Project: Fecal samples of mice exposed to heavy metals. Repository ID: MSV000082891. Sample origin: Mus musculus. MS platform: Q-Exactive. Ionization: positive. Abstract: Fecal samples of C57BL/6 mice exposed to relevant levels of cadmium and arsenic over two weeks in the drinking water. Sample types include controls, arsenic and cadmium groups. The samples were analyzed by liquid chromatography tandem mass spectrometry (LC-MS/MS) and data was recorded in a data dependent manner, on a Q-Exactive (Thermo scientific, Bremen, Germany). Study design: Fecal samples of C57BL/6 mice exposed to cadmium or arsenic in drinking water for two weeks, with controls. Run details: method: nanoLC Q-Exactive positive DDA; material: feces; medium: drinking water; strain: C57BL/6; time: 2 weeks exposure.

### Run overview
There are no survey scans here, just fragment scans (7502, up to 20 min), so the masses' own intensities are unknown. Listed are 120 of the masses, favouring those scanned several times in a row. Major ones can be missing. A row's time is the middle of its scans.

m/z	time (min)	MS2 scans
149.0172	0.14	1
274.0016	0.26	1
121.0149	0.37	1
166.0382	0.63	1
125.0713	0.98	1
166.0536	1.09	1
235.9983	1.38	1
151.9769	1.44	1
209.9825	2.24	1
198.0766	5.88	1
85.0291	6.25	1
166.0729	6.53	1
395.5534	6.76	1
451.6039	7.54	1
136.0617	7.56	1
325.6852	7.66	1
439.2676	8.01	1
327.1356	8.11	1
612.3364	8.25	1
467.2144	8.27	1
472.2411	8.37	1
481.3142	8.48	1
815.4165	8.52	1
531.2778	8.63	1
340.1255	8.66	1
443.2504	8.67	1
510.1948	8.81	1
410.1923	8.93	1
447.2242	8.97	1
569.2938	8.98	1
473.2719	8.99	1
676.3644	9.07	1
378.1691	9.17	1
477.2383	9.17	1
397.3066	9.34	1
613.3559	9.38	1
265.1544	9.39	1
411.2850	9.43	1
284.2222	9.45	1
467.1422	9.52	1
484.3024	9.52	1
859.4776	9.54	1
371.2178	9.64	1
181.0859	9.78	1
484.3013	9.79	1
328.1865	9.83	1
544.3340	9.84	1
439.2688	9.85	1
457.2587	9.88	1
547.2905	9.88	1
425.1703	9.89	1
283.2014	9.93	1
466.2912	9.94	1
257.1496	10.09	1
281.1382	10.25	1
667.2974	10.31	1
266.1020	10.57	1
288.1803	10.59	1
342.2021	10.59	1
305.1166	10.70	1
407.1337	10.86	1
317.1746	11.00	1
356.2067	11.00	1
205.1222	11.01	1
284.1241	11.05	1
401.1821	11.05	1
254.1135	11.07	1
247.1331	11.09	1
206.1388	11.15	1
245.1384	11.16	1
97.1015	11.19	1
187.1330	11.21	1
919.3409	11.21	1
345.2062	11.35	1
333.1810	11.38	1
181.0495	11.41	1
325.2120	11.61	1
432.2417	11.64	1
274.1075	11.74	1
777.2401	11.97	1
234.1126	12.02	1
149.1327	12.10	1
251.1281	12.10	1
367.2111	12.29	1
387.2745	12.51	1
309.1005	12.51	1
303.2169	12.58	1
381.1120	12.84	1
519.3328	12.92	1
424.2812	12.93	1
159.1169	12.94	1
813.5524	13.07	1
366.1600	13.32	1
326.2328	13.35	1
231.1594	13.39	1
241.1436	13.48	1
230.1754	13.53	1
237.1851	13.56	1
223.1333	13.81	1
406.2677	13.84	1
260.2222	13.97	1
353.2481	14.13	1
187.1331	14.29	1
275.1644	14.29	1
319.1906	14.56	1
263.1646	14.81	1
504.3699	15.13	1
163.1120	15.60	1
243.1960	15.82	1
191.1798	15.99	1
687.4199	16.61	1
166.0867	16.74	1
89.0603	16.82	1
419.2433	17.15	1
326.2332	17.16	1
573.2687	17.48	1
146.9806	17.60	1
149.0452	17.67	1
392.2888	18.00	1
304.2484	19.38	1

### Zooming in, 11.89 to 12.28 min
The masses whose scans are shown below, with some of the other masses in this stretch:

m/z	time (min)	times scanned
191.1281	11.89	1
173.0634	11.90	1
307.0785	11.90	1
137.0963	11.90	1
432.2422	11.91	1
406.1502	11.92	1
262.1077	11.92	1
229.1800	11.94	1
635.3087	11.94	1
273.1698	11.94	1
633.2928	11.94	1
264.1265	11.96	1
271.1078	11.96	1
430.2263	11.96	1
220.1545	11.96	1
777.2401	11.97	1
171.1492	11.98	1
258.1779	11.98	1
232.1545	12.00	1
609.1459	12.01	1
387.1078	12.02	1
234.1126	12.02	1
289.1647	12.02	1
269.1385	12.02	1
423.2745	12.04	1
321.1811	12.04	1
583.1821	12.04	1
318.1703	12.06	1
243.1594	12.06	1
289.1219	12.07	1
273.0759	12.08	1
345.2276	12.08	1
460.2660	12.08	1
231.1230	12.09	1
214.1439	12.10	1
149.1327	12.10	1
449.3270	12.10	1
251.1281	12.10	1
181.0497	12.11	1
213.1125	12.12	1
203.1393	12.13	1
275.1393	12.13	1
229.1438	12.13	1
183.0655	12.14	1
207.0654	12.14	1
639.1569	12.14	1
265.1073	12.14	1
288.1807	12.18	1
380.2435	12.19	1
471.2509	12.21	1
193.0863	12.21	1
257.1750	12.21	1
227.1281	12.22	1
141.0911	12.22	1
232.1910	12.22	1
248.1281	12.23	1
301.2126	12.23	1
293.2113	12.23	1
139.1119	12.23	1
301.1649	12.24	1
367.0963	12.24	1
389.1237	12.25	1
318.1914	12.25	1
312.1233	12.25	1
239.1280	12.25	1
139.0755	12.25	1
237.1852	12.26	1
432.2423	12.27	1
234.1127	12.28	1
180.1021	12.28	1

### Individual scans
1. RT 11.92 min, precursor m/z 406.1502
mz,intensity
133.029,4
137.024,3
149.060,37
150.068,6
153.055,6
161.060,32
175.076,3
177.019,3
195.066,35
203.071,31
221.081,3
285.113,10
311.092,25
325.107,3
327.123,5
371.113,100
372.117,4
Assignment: Likely formula C20H20O8 ([M+NH4]+, ion C20H24NO8+). Confidence 0.99.
Peak formulas, by exact mass:
149.060 = C9H9O2+
153.055 = C8H9O3+
161.060 = C10H9O2+
195.066 = C10H11O4+
203.071 = C12H11O3+
285.113 = C17H17O4+
311.092 = C18H15O5+
327.123 = C19H19O5+
371.113 = C20H19O7+

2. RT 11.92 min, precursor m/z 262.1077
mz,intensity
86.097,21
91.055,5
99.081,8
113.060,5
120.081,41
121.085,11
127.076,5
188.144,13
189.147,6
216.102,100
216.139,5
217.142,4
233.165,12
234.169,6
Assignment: Likely formula C14H15NO4 ([M+H]+, ion C14H16NO4+). Confidence 0.87.
Peak formulas, by exact mass:
91.055 = C7H7+
99.081 = C6H11O+
113.060 = C6H9O2+
120.081 = C8H10N+
127.076 = C7H11O2+
216.102 = C13H14NO2+

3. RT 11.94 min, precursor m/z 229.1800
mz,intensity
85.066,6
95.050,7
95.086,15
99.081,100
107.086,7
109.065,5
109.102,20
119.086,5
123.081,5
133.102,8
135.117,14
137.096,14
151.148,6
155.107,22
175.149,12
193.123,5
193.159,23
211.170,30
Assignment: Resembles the [M+H]+ spectrum of FA 18:2;O (m/z 297.2424); the precursor differs by -C5H8. (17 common, 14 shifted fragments) Formula C13H24O3, [M+H]+. The formula is firmer than the structure.
Peak formulas, by exact mass:
85.066 = C5H9O+
95.050 = C6H7O+
95.086 = C7H11+
99.081 = C6H11O+
107.086 = C8H11+
109.102 = C8H13+
119.086 = C9H11+
133.102 = C10H13+
135.117 = C10H15+
151.148 = C11H19+
155.107 = C9H15O2+
175.149 = C13H19+
193.159 = C13H21O+
211.170 = C13H23O2+

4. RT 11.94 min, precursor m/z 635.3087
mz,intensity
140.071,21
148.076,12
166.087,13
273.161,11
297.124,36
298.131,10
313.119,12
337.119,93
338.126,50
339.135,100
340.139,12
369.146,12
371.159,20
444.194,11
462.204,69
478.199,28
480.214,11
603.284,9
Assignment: Likely formula C34H42N4O8 ([M+H]+, ion C34H43N4O8+). Confidence 0.96.
Candidates for C34H42N4O8 [M+H]+, with the chance of each:
CCC1=C(C)C(Cc2[nH]c(C3c4[nH]c(CC5NC(=O)C(C)=C5CCO)c(C)c4C(=O)C3C(=O)OC)c(CCC(=O)O)c2C)NC1=O (in silico) (0.21)
other (0.79)
Peak formulas, by exact mass:
140.071 = C7H10NO2+
148.076 = C9H10NO+
166.087 = C9H12NO2+
273.161 = C16H21N2O2+
297.124 = C17H17N2O3+
298.131 = C14H20NO6+
313.119 = C17H17N2O4+
337.119 = C19H17N2O4+
338.126 = C16H20NO7+
339.135 = C19H19N2O4+
369.146 = C20H21N2O5+
444.194 = C26H26N3O4+
462.204 = C26H28N3O5+
478.199 = C26H28N3O6+
480.214 = C26H30N3O6+
603.284 = C33H39N4O7+

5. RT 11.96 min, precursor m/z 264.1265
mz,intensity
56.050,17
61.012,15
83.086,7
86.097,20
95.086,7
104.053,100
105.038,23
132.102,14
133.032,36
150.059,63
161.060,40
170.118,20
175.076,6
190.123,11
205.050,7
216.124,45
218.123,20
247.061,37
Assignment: Likely formula C11H21NO4S ([M+H]+, ion C11H22NO4S+). Confidence 0.99.
Peak formulas, by exact mass:
56.050 = C3H6N+
61.012 = C2H5S+
83.086 = C6H11+
86.097 = C5H12N+
95.086 = C7H11+
104.053 = C4H10NS+
105.038 = C4H9OS+
132.102 = C6H14NO2+
133.032 = C5H9O2S+
150.059 = C5H12NO2S+
170.118 = C9H16NO2+
216.124 = C10H18NO4+
218.123 = C10H20NO2S+

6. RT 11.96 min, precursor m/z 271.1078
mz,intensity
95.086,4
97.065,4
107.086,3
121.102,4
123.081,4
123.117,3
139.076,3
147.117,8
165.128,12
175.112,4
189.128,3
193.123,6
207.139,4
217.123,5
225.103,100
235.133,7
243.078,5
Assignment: Likely formula C15H14N2O3 ([M+H]+, ion C15H15N2O3+). Confidence 0.77.
Peak formulas, by exact mass:
123.081 = C8H11O+
225.103 = C14H13N2O+
243.078 = C13H11N2O3+

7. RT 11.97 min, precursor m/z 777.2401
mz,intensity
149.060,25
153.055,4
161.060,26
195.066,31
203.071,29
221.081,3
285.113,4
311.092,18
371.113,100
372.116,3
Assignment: Elutes with scan 1, and the two masses fit one molecule, C20H20O8, as [M+NH4]+ there and [2M+H]+ here. The ion is then C40H41O16+.
Peak formulas, by exact mass:
149.060 = C9H9O2+
161.060 = C10H9O2+
195.066 = C10H11O4+
203.071 = C12H11O3+
311.092 = C18H15O5+
371.113 = C20H19O7+

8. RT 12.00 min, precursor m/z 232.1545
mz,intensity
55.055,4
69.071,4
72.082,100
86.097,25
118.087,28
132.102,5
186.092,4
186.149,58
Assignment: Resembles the [M+H]+ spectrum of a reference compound (CCCC(NC(=O)CC)C(=O)O, m/z 174.1125); the precursor differs by +C3H6O. 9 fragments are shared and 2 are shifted. Likely C11H21NO4, observed as [M+H]+. The link is tentative.
Peak formulas, by exact mass:
55.055 = C4H7+
69.071 = C5H9+
72.082 = C4H10N+
86.097 = C5H12N+
118.087 = C5H12NO2+
132.102 = C6H14NO2+
186.149 = C10H20NO2+

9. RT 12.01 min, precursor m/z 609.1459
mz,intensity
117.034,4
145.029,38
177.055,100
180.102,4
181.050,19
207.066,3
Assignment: Best ion formula, uncertain: C27H29O16+. Confidence 0.73.
Peak formulas, by exact mass:
145.029 = C9H5O2+
177.055 = C10H9O3+
181.050 = C9H9O4+

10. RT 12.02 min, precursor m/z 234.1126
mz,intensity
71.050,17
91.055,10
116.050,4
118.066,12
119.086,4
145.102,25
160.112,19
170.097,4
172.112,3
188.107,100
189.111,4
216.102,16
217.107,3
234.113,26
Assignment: Likely formula C13H15NO3 ([M+H]+, ion C13H16NO3+). Confidence 0.95.
Peak formulas, by exact mass:
71.050 = C4H7O+
91.055 = C7H7+
118.066 = C8H8N+
145.102 = C11H13+
160.112 = C11H14N+
170.097 = C12H12N+
188.107 = C12H14NO+
216.102 = C13H14NO2+
234.113 = precursor

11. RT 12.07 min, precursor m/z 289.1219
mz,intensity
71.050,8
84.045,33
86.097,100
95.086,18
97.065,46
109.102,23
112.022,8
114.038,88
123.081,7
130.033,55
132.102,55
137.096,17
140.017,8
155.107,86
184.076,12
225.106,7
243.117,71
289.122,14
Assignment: Likely formula C12H20N2O4S ([M+H]+, ion C12H21N2O4S+). Confidence 0.93.
Peak formulas, by exact mass:
71.050 = C4H7O+
84.045 = C4H6NO+
86.097 = C5H12N+
95.086 = C7H11+
97.065 = C6H9O+
109.102 = C8H13+
112.022 = C5H6NS+
114.038 = C5H8NS+
123.081 = C8H11O+
130.033 = C5H8NOS+
132.102 = C6H14NO2+
137.096 = C9H13O+
140.017 = C6H6NOS+
155.107 = C9H15O2+
184.076 = C12H10NO+
225.106 = C11H17N2OS+
243.117 = C11H19N2O2S+
289.122 = precursor

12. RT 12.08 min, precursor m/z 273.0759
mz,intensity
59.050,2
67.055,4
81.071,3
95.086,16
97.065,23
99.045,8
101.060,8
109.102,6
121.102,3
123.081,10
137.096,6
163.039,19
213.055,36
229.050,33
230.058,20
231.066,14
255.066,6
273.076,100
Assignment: The ion is C15H13O5+. Confidence 0.95.
Peak formulas, by exact mass:
59.050 = C3H7O+
67.055 = C5H7+
99.045 = C5H7O2+
163.039 = C9H7O3+
213.055 = C13H9O3+
229.050 = C13H9O4+
230.058 = C13H10O4+•
231.066 = C13H11O4+
255.066 = C15H11O4+
273.076 = precursor

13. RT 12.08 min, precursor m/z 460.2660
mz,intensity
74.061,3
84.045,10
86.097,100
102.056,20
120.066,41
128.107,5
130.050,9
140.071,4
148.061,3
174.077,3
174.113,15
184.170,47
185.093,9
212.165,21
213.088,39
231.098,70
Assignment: The ion is C21H38N3O8+. Confidence 0.99.
Peak formulas, by exact mass:
84.045 = C4H6NO+
86.097 = C5H12N+
102.056 = C4H8NO2+
120.066 = C4H10NO3+
128.107 = C7H14NO+
130.050 = C5H8NO3+
174.113 = C8H16NO3+
184.170 = C11H22NO+
185.093 = C8H13N2O3+
212.165 = C12H22NO2+
213.088 = C9H13N2O4+
231.098 = C9H15N2O5+

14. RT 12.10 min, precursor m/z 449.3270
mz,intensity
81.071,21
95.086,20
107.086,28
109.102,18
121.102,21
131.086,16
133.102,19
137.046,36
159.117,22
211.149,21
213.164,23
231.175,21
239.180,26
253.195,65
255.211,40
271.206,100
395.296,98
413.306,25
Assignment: Neutral losses: 2 H2O to 413.306, 3 H2O to 395.296. Small ions: 159.117 C12H15+, 133.102 C10H13+, 131.086 C10H11+, 121.102 C9H13+, 109.102 C8H13+, 107.086 C8H11+, 95.086 C7H11+, 81.071 C6H9+.

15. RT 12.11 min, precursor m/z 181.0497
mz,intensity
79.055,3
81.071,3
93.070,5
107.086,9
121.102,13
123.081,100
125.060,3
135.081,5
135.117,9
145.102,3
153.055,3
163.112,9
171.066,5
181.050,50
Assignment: The ion is C9H9O4+. Much of the strong signal is not assigned to this ion.

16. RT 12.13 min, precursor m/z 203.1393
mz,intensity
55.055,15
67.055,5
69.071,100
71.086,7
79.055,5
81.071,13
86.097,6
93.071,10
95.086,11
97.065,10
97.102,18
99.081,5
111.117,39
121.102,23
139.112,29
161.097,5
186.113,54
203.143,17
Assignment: The ion is C9H19N2O3+. Confidence 0.93.
Peak formulas, by exact mass:
55.055 = C4H7+
67.055 = C5H7+
69.071 = C5H9+
71.086 = C5H11+
79.055 = C6H7+
81.071 = C6H9+
86.097 = C5H12N+
93.071 = C7H9+
95.086 = C7H11+
97.065 = C6H9O+
97.102 = C7H13+
99.081 = C6H11O+
111.117 = C8H15+
186.113 = C9H16NO3+

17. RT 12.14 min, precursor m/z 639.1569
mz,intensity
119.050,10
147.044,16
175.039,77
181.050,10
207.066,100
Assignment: The ion is C28H31O17+. Confidence 0.99.
Peak formulas, by exact mass:
119.050 = C8H7O+
147.044 = C9H7O2+
175.039 = C10H7O3+
181.050 = C9H9O4+
207.066 = C11H11O4+

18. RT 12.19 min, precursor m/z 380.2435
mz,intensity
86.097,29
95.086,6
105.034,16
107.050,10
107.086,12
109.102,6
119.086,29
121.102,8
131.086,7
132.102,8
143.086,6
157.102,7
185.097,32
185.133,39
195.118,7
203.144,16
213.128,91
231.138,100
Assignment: Likely formula C21H33NO5 ([M+H]+, ion C21H34NO5+). Confidence 0.95.
Peak formulas, by exact mass:
86.097 = C5H12N+
95.086 = C7H11+
105.034 = C7H5O+
107.050 = C7H7O+
107.086 = C8H11+
109.102 = C8H13+
119.086 = C9H11+
121.102 = C9H13+
131.086 = C10H11+
132.102 = C6H14NO2+
143.086 = C11H11+
157.102 = C12H13+
185.097 = C13H13O+
185.133 = C14H17+
195.118 = C15H15+
203.144 = C14H19O+
231.138 = C15H19O2+

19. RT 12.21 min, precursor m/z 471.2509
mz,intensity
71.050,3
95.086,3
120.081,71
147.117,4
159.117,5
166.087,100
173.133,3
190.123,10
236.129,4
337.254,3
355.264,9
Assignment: The ion is C26H35N2O6+. Confidence 1.00.
Peak formulas, by exact mass:
120.081 = C8H10N+
159.117 = C12H15+
166.087 = C9H12NO2+
190.123 = C12H16NO+
236.129 = C13H18NO3+
355.264 = C24H35O2+

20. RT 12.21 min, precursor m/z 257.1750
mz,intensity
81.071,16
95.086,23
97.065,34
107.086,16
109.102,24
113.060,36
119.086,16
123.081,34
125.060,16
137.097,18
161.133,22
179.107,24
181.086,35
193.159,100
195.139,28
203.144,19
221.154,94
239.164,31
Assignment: The ion is C14H25O4+. Confidence 1.00.
Peak formulas, by exact mass:
81.071 = C6H9+
95.086 = C7H11+
97.065 = C6H9O+
107.086 = C8H11+
109.102 = C8H13+
113.060 = C6H9O2+
119.086 = C9H11+
123.081 = C8H11O+
125.060 = C7H9O2+
137.097 = C9H13O+
161.133 = C12H17+
179.107 = C11H15O2+
193.159 = C13H21O+
195.139 = C12H19O2+
203.144 = C14H19O+
221.154 = C14H21O2+
239.164 = C14H23O3+

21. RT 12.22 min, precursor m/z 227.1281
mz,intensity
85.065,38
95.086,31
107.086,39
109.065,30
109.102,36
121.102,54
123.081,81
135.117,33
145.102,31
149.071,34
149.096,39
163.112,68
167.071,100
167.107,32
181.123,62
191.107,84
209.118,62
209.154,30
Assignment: The ion is C12H19O4+. Confidence 1.00.
Peak formulas, by exact mass:
85.065 = C5H9O+
95.086 = C7H11+
107.086 = C8H11+
109.065 = C7H9O+
109.102 = C8H13+
121.102 = C9H13+
123.081 = C8H11O+
135.117 = C10H15+
145.102 = C11H13+
149.096 = C10H13O+
163.112 = C11H15O+
167.071 = C9H11O3+
167.107 = C10H15O2+
181.123 = C11H17O2+
191.107 = C12H15O2+
209.118 = C12H17O3+

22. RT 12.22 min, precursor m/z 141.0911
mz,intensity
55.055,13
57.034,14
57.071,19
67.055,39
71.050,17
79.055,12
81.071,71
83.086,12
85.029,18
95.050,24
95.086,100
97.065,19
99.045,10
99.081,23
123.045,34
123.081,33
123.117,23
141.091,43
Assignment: Likely formula C8H12O2 ([M+H]+, ion C8H13O2+). Confidence 0.82.
Peak formulas, by exact mass:
55.055 = C4H7+
57.034 = C3H5O+
57.071 = C4H9+
67.055 = C5H7+
71.050 = C4H7O+
79.055 = C6H7+
81.071 = C6H9+
83.086 = C6H11+
85.029 = C4H5O2+
95.050 = C6H7O+
95.086 = C7H11+
97.065 = C6H9O+
99.045 = C5H7O2+
99.081 = C6H11O+
123.081 = C8H11O+
141.091 = precursor

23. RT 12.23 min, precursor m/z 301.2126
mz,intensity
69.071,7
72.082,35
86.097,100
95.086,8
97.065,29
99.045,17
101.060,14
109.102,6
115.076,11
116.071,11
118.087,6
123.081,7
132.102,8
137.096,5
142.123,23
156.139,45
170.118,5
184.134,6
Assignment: Likely formula C15H28N2O4 ([M+H]+, ion C15H29N2O4+). Confidence 0.99.
Candidates for C15H28N2O4 [M+H]+, with the chance of each:
CCCC(=O)NC(C(=O)NC(C(=O)O)C(C)C)C(C)CC (0.05)
CCCC(=O)NC(C(=O)NC(C(=O)O)C(C)CC)C(C)C (0.05)
other (0.90)
Peak formulas, by exact mass:
69.071 = C5H9+
72.082 = C4H10N+
86.097 = C5H12N+
95.086 = C7H11+
97.065 = C6H9O+
99.045 = C5H7O2+
101.060 = C5H9O2+
109.102 = C8H13+
115.076 = C6H11O2+
116.071 = C5H10NO2+
118.087 = C5H12NO2+
123.081 = C8H11O+
132.102 = C6H14NO2+
137.096 = C9H13O+
142.123 = C8H16NO+
156.139 = C9H18NO+
170.118 = C9H16NO2+
184.134 = C10H18NO2+

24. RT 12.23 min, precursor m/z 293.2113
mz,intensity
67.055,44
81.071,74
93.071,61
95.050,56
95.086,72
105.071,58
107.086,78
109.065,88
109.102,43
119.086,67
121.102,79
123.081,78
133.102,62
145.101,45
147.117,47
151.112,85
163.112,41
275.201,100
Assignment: The ion is C18H29O3+. Confidence 1.00. Likely class: Fatty Acyls.
Peak formulas, by exact mass:
67.055 = C5H7+
81.071 = C6H9+
93.071 = C7H9+
95.050 = C6H7O+
95.086 = C7H11+
105.071 = C8H9+
107.086 = C8H11+
109.065 = C7H9O+
109.102 = C8H13+
119.086 = C9H11+
121.102 = C9H13+
123.081 = C8H11O+
133.102 = C10H13+
145.101 = C11H13+
147.117 = C11H15+
151.112 = C10H15O+
163.112 = C11H15O+
275.201 = C18H27O2+

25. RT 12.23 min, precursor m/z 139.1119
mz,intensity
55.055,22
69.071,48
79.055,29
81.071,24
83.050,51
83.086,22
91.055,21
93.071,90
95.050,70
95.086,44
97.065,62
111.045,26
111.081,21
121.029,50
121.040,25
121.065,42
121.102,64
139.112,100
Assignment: The ion is C9H15O+. Confidence 1.00.
Peak formulas, by exact mass:
55.055 = C4H7+
69.071 = C5H9+
79.055 = C6H7+
81.071 = C6H9+
83.050 = C5H7O+
83.086 = C6H11+
91.055 = C7H7+
93.071 = C7H9+
95.050 = C6H7O+
95.086 = C7H11+
97.065 = C6H9O+
111.081 = C7H11O+
121.102 = C9H13+
139.112 = precursor

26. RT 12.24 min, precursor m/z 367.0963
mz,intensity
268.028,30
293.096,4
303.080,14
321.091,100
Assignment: Likely formula C16H18N2O6S ([M+H]+, ion C16H19N2O6S+). Confidence 0.91.
Peak formulas, by exact mass:
268.028 = C11H10NO5S+
303.080 = C15H15N2O3S+
321.091 = C15H17N2O4S+

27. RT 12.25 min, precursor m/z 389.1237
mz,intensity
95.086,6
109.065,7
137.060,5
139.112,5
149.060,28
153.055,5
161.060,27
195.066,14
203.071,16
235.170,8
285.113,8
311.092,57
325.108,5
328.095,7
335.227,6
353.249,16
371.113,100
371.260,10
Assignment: Likely formula C20H20O8 ([M+H]+, ion C20H21O8+). Confidence 0.90.
Peak formulas, by exact mass:
95.086 = C7H11+
109.065 = C7H9O+
137.060 = C8H9O2+
139.112 = C9H15O+
149.060 = C9H9O2+
153.055 = C8H9O3+
161.060 = C10H9O2+
195.066 = C10H11O4+
203.071 = C12H11O3+
285.113 = C17H17O4+
311.092 = C18H15O5+
325.108 = C19H17O5+
371.113 = C20H19O7+

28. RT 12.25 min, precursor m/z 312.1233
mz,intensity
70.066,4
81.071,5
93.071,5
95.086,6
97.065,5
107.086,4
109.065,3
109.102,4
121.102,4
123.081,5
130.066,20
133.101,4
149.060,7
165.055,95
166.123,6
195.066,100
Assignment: The ion is C18H18NO4+. Confidence 0.93.
Peak formulas, by exact mass:
81.071 = C6H9+
93.071 = C7H9+
95.086 = C7H11+
97.065 = C6H9O+
107.086 = C8H11+
109.102 = C8H13+
121.102 = C9H13+
123.081 = C8H11O+
130.066 = C9H8N+
149.060 = C9H9O2+
165.055 = C9H9O3+
195.066 = C10H11O4+

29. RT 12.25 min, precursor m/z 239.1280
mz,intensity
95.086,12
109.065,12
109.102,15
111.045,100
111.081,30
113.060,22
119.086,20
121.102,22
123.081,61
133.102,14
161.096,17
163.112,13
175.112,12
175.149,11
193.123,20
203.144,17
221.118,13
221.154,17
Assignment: The ion is C13H19O4+. Confidence 0.96.
Peak formulas, by exact mass:
95.086 = C7H11+
109.065 = C7H9O+
109.102 = C8H13+
111.045 = C6H7O2+
111.081 = C7H11O+
113.060 = C6H9O2+
119.086 = C9H11+
121.102 = C9H13+
123.081 = C8H11O+
133.102 = C10H13+
161.096 = C11H13O+
163.112 = C11H15O+
175.112 = C12H15O+
193.123 = C12H17O2+
221.118 = C13H17O3+

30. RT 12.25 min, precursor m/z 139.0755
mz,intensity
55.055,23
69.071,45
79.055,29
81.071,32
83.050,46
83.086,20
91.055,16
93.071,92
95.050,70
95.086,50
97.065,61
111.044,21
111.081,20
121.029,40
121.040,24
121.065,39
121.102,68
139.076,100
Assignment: Likely formula C8H10O2 ([M+H]+, ion C8H11O2+). Confidence 0.96.
Peak formulas, by exact mass:
55.055 = C4H7+
69.071 = C5H9+
79.055 = C6H7+
81.071 = C6H9+
83.050 = C5H7O+
83.086 = C6H11+
91.055 = C7H7+
93.071 = C7H9+
95.050 = C6H7O+
95.086 = C7H11+
97.065 = C6H9O+
111.044 = C6H7O2+
111.081 = C7H11O+
121.065 = C8H9O+
139.076 = precursor

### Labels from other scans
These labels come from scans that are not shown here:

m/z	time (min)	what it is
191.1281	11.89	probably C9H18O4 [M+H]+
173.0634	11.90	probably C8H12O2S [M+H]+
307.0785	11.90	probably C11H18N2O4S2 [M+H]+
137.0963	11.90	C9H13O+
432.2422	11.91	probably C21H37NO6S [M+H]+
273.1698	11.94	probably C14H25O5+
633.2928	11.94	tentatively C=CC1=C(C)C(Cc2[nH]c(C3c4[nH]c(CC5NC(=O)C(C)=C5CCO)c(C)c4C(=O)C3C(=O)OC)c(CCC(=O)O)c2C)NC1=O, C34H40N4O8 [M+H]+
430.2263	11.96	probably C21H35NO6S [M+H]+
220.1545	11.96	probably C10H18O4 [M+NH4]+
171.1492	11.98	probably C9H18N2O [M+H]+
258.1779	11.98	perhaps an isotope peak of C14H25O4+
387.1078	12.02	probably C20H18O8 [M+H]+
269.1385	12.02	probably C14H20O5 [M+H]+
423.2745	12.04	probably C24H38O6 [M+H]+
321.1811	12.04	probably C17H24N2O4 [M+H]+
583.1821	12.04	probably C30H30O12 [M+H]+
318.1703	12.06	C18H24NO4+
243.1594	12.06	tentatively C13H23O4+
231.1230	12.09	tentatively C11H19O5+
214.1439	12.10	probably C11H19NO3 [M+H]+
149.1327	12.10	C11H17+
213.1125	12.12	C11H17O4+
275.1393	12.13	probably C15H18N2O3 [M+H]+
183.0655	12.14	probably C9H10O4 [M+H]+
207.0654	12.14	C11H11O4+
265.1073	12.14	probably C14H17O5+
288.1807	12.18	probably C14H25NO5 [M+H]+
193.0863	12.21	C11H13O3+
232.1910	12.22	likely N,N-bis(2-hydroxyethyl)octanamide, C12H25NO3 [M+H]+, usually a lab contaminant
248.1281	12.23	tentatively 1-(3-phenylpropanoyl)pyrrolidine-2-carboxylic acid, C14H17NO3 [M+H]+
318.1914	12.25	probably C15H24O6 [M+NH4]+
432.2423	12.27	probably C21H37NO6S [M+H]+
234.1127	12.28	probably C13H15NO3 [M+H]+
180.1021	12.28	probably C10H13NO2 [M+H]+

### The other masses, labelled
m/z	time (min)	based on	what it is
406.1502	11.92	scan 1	probably C20H20O8 [M+NH4]+
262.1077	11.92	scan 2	probably C14H15NO4 [M+H]+
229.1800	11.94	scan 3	probably C13H24O3 [M+H]+
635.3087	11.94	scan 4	probably C34H42N4O8 [M+H]+
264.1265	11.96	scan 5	probably C11H21NO4S [M+H]+
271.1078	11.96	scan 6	probably C15H14N2O3 [M+H]+
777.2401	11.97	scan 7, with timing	probably [2M+H]+ of the molecule that gives 406.1502 (C20H20O8)
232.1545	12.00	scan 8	probably C11H21NO4 [M+H]+
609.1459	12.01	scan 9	tentatively C27H29O16+
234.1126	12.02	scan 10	probably C13H15NO3 [M+H]+
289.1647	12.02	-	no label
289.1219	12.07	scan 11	probably C12H20N2O4S [M+H]+
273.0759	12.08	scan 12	C15H13O5+
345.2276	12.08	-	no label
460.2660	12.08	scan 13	C21H38N3O8+
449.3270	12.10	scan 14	no label
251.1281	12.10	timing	probably [M+H-H2O]+ of the molecule that gives 269.1385 (C14H20O5)
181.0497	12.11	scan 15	probably C9H9O4+ (the spectrum may be mixed)
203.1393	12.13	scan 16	C9H19N2O3+
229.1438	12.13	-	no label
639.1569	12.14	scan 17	C28H31O17+
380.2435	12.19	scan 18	probably C21H33NO5 [M+H]+
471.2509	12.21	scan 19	C26H35N2O6+
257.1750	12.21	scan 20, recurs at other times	C14H25O4+ (perhaps background, or a peak's tail)
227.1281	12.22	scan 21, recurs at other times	C12H19O4+ (perhaps background, or a peak's tail)
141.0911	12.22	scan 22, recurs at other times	probably C8H12O2 [M+H]+ (perhaps background, or a peak's tail)
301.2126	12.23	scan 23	probably C15H28N2O4 [M+H]+
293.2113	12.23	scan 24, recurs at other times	C18H29O3+ (perhaps background, or a peak's tail)
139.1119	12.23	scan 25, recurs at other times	C9H15O+ (perhaps background, or a peak's tail)
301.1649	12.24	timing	probably [M+H]+ of the molecule that gives 318.1914 (C15H24O6)
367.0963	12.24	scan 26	probably C16H18N2O6S [M+H]+
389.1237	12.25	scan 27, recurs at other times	probably C20H20O8 [M+H]+ (perhaps background, or a peak's tail)
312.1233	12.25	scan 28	C18H18NO4+
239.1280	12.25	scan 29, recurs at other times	C13H19O4+ (perhaps background, or a peak's tail)
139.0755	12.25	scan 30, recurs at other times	probably C8H10O2 [M+H]+ (perhaps background, or a peak's tail)
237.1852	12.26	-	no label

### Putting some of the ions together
- At 11.92 min, 2 masses probably come from one molecule, C20H20O8: 406.1502 [M+NH4]+ and 777.2401 [2M+H]+.
- At 12.02 min, 2 masses probably come from one molecule, C14H20O5: 269.1385 [M+H]+ and 251.1281 [M+H-H2O]+.
- At 12.25 min, 2 masses probably come from one molecule, C15H24O6: 318.1914 [M+NH4]+ and 301.1649 [M+H]+.